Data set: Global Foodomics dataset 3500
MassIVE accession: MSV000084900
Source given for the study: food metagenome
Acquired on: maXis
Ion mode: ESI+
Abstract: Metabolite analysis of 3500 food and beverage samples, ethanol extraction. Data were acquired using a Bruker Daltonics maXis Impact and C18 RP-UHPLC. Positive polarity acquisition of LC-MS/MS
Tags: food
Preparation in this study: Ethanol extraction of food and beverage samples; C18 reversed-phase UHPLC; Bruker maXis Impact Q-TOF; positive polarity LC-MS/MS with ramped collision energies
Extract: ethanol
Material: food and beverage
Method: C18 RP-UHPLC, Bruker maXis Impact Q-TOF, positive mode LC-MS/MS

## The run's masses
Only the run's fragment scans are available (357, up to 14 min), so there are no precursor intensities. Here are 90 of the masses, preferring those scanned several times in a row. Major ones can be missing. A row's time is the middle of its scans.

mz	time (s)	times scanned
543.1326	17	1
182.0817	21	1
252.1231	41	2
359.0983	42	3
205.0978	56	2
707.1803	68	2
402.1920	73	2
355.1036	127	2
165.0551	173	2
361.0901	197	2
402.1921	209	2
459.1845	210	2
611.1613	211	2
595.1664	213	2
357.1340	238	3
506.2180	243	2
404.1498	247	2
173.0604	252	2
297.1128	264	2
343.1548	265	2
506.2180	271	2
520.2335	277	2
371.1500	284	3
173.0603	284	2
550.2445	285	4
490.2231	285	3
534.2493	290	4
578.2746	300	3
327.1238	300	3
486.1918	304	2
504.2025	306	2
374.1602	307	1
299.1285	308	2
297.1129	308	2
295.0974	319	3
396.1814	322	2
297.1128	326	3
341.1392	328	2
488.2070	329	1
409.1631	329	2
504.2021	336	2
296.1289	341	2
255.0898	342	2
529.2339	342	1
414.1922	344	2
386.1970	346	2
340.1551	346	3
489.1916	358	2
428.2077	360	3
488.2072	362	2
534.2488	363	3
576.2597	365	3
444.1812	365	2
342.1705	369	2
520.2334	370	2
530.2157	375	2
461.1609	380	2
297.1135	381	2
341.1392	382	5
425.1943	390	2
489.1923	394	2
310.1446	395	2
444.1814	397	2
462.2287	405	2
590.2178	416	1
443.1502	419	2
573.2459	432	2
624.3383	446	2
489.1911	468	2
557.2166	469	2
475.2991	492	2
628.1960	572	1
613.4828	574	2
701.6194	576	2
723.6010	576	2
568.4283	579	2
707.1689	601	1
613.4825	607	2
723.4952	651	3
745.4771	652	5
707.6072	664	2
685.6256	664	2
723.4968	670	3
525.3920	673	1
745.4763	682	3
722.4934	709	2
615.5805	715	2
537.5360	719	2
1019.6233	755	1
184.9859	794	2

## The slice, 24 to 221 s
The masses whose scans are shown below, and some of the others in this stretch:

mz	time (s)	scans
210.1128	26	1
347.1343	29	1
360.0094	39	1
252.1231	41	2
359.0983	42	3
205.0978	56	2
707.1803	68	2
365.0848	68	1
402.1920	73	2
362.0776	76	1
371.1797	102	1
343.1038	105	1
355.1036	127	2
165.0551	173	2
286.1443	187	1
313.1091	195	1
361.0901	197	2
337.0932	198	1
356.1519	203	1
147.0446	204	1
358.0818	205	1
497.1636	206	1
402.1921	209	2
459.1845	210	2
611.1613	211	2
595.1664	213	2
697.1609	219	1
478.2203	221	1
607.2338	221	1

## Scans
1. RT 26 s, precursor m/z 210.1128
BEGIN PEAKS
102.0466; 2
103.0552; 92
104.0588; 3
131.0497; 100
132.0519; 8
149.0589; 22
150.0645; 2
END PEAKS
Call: The ion is C11H16NO3+. Confidence 0.99.
Peak formulas, by exact mass:
  m/z 103.0552 C8H7+ loss of C3H9NO3
  m/z 131.0497 C9H7O+
Candidates for C11H12O3 [M+NH4]+, with the chance of each:
  1-hydroxyethyl (E)-3-phenylprop-2-enoate, CC(O)OC(=O)C=Cc1ccccc1 0.12
  other 0.88

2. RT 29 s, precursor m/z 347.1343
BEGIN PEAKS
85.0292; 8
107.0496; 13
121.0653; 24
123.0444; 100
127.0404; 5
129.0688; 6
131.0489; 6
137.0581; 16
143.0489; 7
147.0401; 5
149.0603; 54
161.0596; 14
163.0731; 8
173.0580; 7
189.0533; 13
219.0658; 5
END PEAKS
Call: The ion is C15H23O9+. Confidence 0.97.
Peak formulas, by exact mass:
  m/z 85.0292 C4H5O2+
  m/z 107.0496 C7H7O+
  m/z 121.0653 C8H9O+
  m/z 123.0444 C7H7O2+
  m/z 127.0404 C6H7O3+
  m/z 131.0489 C9H7O+
  m/z 143.0489 C10H7O+
  m/z 149.0603 C9H9O2+ loss of C6H14O7
  m/z 161.0596 C10H9O2+
  m/z 219.0658 C12H11O4+

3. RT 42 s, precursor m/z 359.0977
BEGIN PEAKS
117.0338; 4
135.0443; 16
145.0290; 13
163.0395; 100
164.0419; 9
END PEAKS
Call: Ion C15H19O10+, likely [M+H]+ of C15H18O10; structure open. Confidence 0.98.
Peak formulas, by exact mass:
  m/z 117.0338 C8H5O+
  m/z 135.0443 C8H7O2+
  m/z 145.0290 C9H5O2+
  m/z 163.0395 C9H7O3+ loss of C6H12O7
Candidates for C15H18O10 [M+H]+, with the chance of each:
  O=C(C=Cc1ccc(O)c(O)c1)OC(C(=O)O)C(O)C(O)C(O)CO (in silico) 0.11
  O=C(C=Cc1ccc(O)c(O)c1)OC(=O)C(O)C(O)C(O)C(O)CO 0.09
  O=C(C=Cc1ccc(O)c(O)c1)OCC(O)C(O)C(O)C(O)C(=O)O (in silico) 0.06
  O=C(C=Cc1ccc(O)c(O)c1)OOCC1OC(O)C(O)C(O)C1O 0.03
  other 0.71

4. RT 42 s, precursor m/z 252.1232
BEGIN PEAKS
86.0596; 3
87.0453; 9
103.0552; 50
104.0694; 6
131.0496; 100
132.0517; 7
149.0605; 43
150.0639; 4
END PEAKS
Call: Best ion formula, uncertain: C13H18NO4+. This scan alone may not settle the call. Confidence 0.85.
Peak formulas, by exact mass:
  m/z 87.0453 C4H7O2+ loss of C9H11NO2
  m/z 103.0552 C8H7+ loss of C5H11NO4
  m/z 131.0496 C9H7O+ loss of C4H11NO3
  m/z 149.0605 C9H9O2+ loss of C4H9NO2
Candidates for C13H18NO4 [M]+, with the chance of each:
  2-(2-carboxybenzoyl)oxyethyl-trimethylazanium, C[N+](C)(C)CCOC(=O)c1ccccc1C(=O)O 0.26
  C[N+](C)(C)CCOC(=O)c1ccc(C(=O)O)cc1 (in silico) 0.03
  C[N+](C)(C)CCOC(=O)c1ccc2c(c1)OCO2 (in silico) 0.03
  other 0.68

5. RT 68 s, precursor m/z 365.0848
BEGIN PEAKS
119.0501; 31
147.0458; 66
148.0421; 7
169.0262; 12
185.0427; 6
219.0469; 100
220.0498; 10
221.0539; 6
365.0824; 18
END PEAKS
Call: The ion is C15H18NaO9+. Another ion of the same compound would help confirm this.

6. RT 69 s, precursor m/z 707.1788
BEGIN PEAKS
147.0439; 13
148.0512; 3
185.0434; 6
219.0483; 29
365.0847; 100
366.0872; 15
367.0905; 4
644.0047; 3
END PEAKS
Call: Best ion formula, uncertain: C30H36NaO18+. Confidence 0.86.
Peak formulas, by exact mass:
  m/z 147.0439 C9H7O2+
  m/z 185.0434 C6H10NaO5+
  m/z 219.0483 C6H12NaO7+
  m/z 365.0847 C15H18NaO9+

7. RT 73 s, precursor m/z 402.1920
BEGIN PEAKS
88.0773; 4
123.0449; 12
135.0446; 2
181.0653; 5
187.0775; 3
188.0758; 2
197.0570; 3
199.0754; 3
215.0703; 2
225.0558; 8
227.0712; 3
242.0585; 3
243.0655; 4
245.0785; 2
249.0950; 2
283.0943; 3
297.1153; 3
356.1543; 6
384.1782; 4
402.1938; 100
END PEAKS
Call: Best ion formula, uncertain: C22H28NO6+. Confidence 0.62.
Peak formulas, by exact mass:
  m/z 123.0449 C7H7O2+
  m/z 135.0446 C8H7O2+
  m/z 181.0653 C13H9O+
  m/z 199.0754 C13H11O2+
  m/z 215.0703 C13H11O3+ loss of C9H17NO3
  m/z 225.0558 C14H9O3+ loss of C8H19NO3
  m/z 227.0712 C14H11O3+ loss of C8H17NO3
  m/z 242.0585 C14H10O4+•
  m/z 243.0655 C14H11O4+ loss of C8H17NO2
  m/z 297.1153 C21H15NO+•
  m/z 402.1938 precursor

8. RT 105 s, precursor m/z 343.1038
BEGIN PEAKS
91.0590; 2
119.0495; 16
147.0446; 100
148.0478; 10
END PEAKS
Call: Ion C15H19O9+, likely [M+H]+ of C15H18O9; structure open. Confidence 0.99.
Peak formulas, by exact mass:
  m/z 119.0495 C8H7O+
  m/z 147.0446 C9H7O2+ loss of C6H12O7

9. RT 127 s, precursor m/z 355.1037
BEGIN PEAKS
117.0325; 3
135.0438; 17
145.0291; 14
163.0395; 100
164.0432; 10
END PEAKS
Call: Chlorogenic Acid, C16H18O9, [M+H]+, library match (level 2). SMILES O=C(C=Cc1ccc(O)c(O)c1)OC1CC(O)(C(=O)O)CC(O)C1O The spectrum does not separate it from Cryptochlorogenic acid (O=C(C=Cc1ccc(O)c(O)c1)OC1C(O)CC(O)(C(=O)O)CC1O).
Peak formulas, by exact mass:
  m/z 135.0438 C8H7O2+
  m/z 145.0291 C9H5O2+
  m/z 163.0395 C9H7O3+ loss of C7H12O6

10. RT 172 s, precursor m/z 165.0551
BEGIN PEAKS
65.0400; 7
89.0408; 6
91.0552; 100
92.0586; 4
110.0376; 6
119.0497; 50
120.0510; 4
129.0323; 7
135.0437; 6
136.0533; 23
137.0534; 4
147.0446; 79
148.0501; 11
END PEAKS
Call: The ion is C9H9O3+. Confidence 1.00. Class: Cinnamic acids and derivatives.
Peak formulas, by exact mass:
  m/z 91.0552 C7H7+ loss of C2H2O3
  m/z 119.0497 C8H7O+ loss of CH2O2
  m/z 135.0437 C8H7O2+ loss of CH2O
  m/z 136.0533 C8H8O2+•
  m/z 147.0446 C9H7O2+ loss of H2O

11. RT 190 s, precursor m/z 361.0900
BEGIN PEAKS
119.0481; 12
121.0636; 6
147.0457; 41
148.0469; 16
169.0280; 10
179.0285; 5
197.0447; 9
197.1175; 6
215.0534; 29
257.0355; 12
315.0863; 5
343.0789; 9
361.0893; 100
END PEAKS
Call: The ion is C16H18NaO8+. This scan alone may not settle the call.

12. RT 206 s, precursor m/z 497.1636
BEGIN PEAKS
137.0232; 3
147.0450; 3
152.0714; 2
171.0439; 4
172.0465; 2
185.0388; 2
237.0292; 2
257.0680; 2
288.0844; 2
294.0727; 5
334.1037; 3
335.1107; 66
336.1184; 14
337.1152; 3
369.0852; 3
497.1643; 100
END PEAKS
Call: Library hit: 4-Allyl-o-phenylenebis(beta-D-glucopyranoside); C21H30O12; [M+Na]+; C=CCc1ccc(OC2OC(CO)C(O)C(O)C2O)c(OC2OC(CO)C(O)C(O)C2O)c1. Stereochemistry is not determined. (Organooxygen compounds).
Peak formulas, by exact mass:
  m/z 171.0439 C11H7O2+
  m/z 335.1107 C15H20NaO7+ loss of C6H10O5
  m/z 336.1184 C15H21NaO7+•
  m/z 497.1643 precursor

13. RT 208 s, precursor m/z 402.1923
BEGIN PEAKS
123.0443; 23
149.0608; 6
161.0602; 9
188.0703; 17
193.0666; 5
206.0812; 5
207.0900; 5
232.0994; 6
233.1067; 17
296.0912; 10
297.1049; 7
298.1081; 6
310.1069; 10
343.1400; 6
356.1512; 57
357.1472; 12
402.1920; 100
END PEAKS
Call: Ion C22H28NO6+, likely [M+H]+ of C22H27NO6; structure open. Confidence 0.89.
Peak formulas, by exact mass:
  m/z 123.0443 C7H7O2+
  m/z 149.0608 C9H9O2+
  m/z 161.0602 C10H9O2+
  m/z 188.0703 C11H10NO2+
  m/z 206.0812 C11H12NO3+ loss of C11H16O3
  m/z 298.1081 C17H16NO4+ loss of C5H12O2
  m/z 356.1512 C20H22NO5+ loss of C2H6O
  m/z 402.1920 precursor

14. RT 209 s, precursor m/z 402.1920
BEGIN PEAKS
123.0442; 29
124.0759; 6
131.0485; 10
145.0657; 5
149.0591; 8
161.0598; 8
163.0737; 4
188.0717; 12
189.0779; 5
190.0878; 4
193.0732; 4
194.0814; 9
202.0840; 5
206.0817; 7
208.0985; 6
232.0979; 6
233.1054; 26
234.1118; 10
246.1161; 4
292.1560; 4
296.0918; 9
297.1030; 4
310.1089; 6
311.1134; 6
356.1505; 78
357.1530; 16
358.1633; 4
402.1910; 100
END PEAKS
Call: Ion C22H28NO6+, likely [M+H]+ of C22H27NO6; structure open. Confidence 0.92.
Peak formulas, by exact mass:
  m/z 123.0442 C7H7O2+
  m/z 124.0759 C7H10NO+
  m/z 145.0657 C10H9O+
  m/z 161.0598 C10H9O2+
  m/z 188.0717 C11H10NO2+
  m/z 190.0878 C11H12NO2+
  m/z 194.0814 C10H12NO3+
  m/z 206.0817 C11H12NO3+ loss of C11H16O3
  m/z 208.0985 C11H14NO3+ loss of C11H14O3
  m/z 232.0979 C13H14NO3+ loss of C9H14O3
  m/z 233.1054 C13H15NO3+•
  m/z 292.1560 C16H22NO4+ loss of C6H6O2
  m/z 356.1505 C20H22NO5+ loss of C2H6O
  m/z 402.1910 precursor

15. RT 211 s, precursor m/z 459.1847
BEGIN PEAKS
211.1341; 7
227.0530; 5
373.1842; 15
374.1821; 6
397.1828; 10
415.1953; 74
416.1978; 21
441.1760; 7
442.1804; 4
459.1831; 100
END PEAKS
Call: Ion C19H32NaO11+, likely [M+Na]+ of C19H32O11; structure open. Confidence 0.84.
Peak formulas, by exact mass:
  m/z 211.1341 C12H19O3+
  m/z 227.0530 C8H12NaO6+
  m/z 373.1842 C16H30NaO8+ loss of C3H2O3
  m/z 415.1953 C18H32NaO9+ loss of CO2
  m/z 441.1760 C19H30NaO10+ loss of H2O
  m/z 459.1831 precursor

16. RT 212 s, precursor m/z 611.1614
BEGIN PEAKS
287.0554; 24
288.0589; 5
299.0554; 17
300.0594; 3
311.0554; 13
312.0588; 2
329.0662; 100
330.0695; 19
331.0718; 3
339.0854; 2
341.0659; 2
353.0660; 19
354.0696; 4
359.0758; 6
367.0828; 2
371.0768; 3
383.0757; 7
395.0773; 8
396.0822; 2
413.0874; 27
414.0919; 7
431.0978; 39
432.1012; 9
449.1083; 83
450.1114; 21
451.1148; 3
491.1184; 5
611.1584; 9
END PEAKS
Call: The ion is C27H31O16+. Confidence 1.00.
Peak formulas, by exact mass:
  m/z 287.0554 C15H11O6+
  m/z 299.0554 C16H11O6+
  m/z 311.0554 C17H11O6+
  m/z 329.0662 C17H13O7+
  m/z 353.0660 C19H13O7+
  m/z 413.0874 C21H17O9+ loss of C6H14O7
  m/z 431.0978 C21H19O10+ loss of C6H12O6
  m/z 449.1083 C21H21O11+ loss of C6H10O5
  m/z 491.1184 C23H23O12+ loss of C4H8O4
  m/z 611.1584 precursor

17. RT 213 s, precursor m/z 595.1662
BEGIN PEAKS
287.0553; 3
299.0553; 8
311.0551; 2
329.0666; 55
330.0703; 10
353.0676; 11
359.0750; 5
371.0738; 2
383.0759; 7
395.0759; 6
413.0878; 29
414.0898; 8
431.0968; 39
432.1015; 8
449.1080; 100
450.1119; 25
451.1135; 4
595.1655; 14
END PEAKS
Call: The ion is C27H31O15+. Confidence 1.00.
Peak formulas, by exact mass:
  m/z 299.0553 C16H11O6+
  m/z 329.0666 C17H13O7+
  m/z 353.0676 C19H13O7+
  m/z 383.0759 C20H15O8+
  m/z 413.0878 C21H17O9+ loss of C6H14O6
  m/z 449.1080 C21H21O11+ loss of C6H10O4
  m/z 595.1655 precursor

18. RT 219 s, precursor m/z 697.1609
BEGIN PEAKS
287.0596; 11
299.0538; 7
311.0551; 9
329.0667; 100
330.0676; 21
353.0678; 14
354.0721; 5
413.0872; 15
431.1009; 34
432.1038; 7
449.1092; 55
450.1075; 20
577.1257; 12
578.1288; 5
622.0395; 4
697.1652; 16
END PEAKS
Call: Ion C30H33O19+, likely [M+H]+ of C30H32O19; structure open. Confidence 0.96. Class: Flavonoids.
Peak formulas, by exact mass:
  m/z 311.0551 C17H11O6+
  m/z 329.0667 C17H13O7+
  m/z 353.0678 C19H13O7+
  m/z 413.0872 C21H17O9+
  m/z 449.1092 C21H21O11+
  m/z 697.1652 precursor
Candidates for C30H32O19 [M+H]+, with the chance of each:
  O=C(O)CC(=O)OCC1OC(OC2C(c3c(O)cc(O)c4c(=O)cc(-c5ccc(O)c(O)c5)oc34)OC(CO)C(O)C2O)C(O)C(O)C1O (in silico) 0.15
  other 0.85

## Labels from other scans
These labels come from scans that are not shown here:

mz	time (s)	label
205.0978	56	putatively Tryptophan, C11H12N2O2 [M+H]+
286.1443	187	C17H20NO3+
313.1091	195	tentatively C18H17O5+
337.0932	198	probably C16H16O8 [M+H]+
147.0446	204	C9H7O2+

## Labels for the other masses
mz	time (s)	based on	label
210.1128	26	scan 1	C11H16NO3+
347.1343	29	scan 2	C15H23O9+
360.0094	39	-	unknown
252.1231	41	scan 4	tentatively C13H18NO4+
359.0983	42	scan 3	probably C15H18O10 [M+H]+
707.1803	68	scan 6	tentatively C30H36NaO18+
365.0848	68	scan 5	probably C15H18NaO9+
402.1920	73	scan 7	tentatively C22H28NO6+
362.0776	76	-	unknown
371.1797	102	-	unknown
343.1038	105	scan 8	probably C15H18O9 [M+H]+
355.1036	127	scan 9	putatively Chlorogenic Acid or an isomer, C16H18O9 [M+H]+
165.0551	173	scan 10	C9H9O3+
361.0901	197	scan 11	probably C16H18NaO8+
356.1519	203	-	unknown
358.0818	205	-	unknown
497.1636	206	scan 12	putatively 4-Allyl-o-phenylenebis(beta-D-glucopyranoside) or an isomer, C21H30O12 [M+Na]+
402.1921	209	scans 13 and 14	probably C22H27NO6 [M+H]+
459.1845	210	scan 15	probably C19H32O11 [M+Na]+
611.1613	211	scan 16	C27H31O16+
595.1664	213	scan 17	C27H31O15+
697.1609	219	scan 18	probably C30H32O19 [M+H]+
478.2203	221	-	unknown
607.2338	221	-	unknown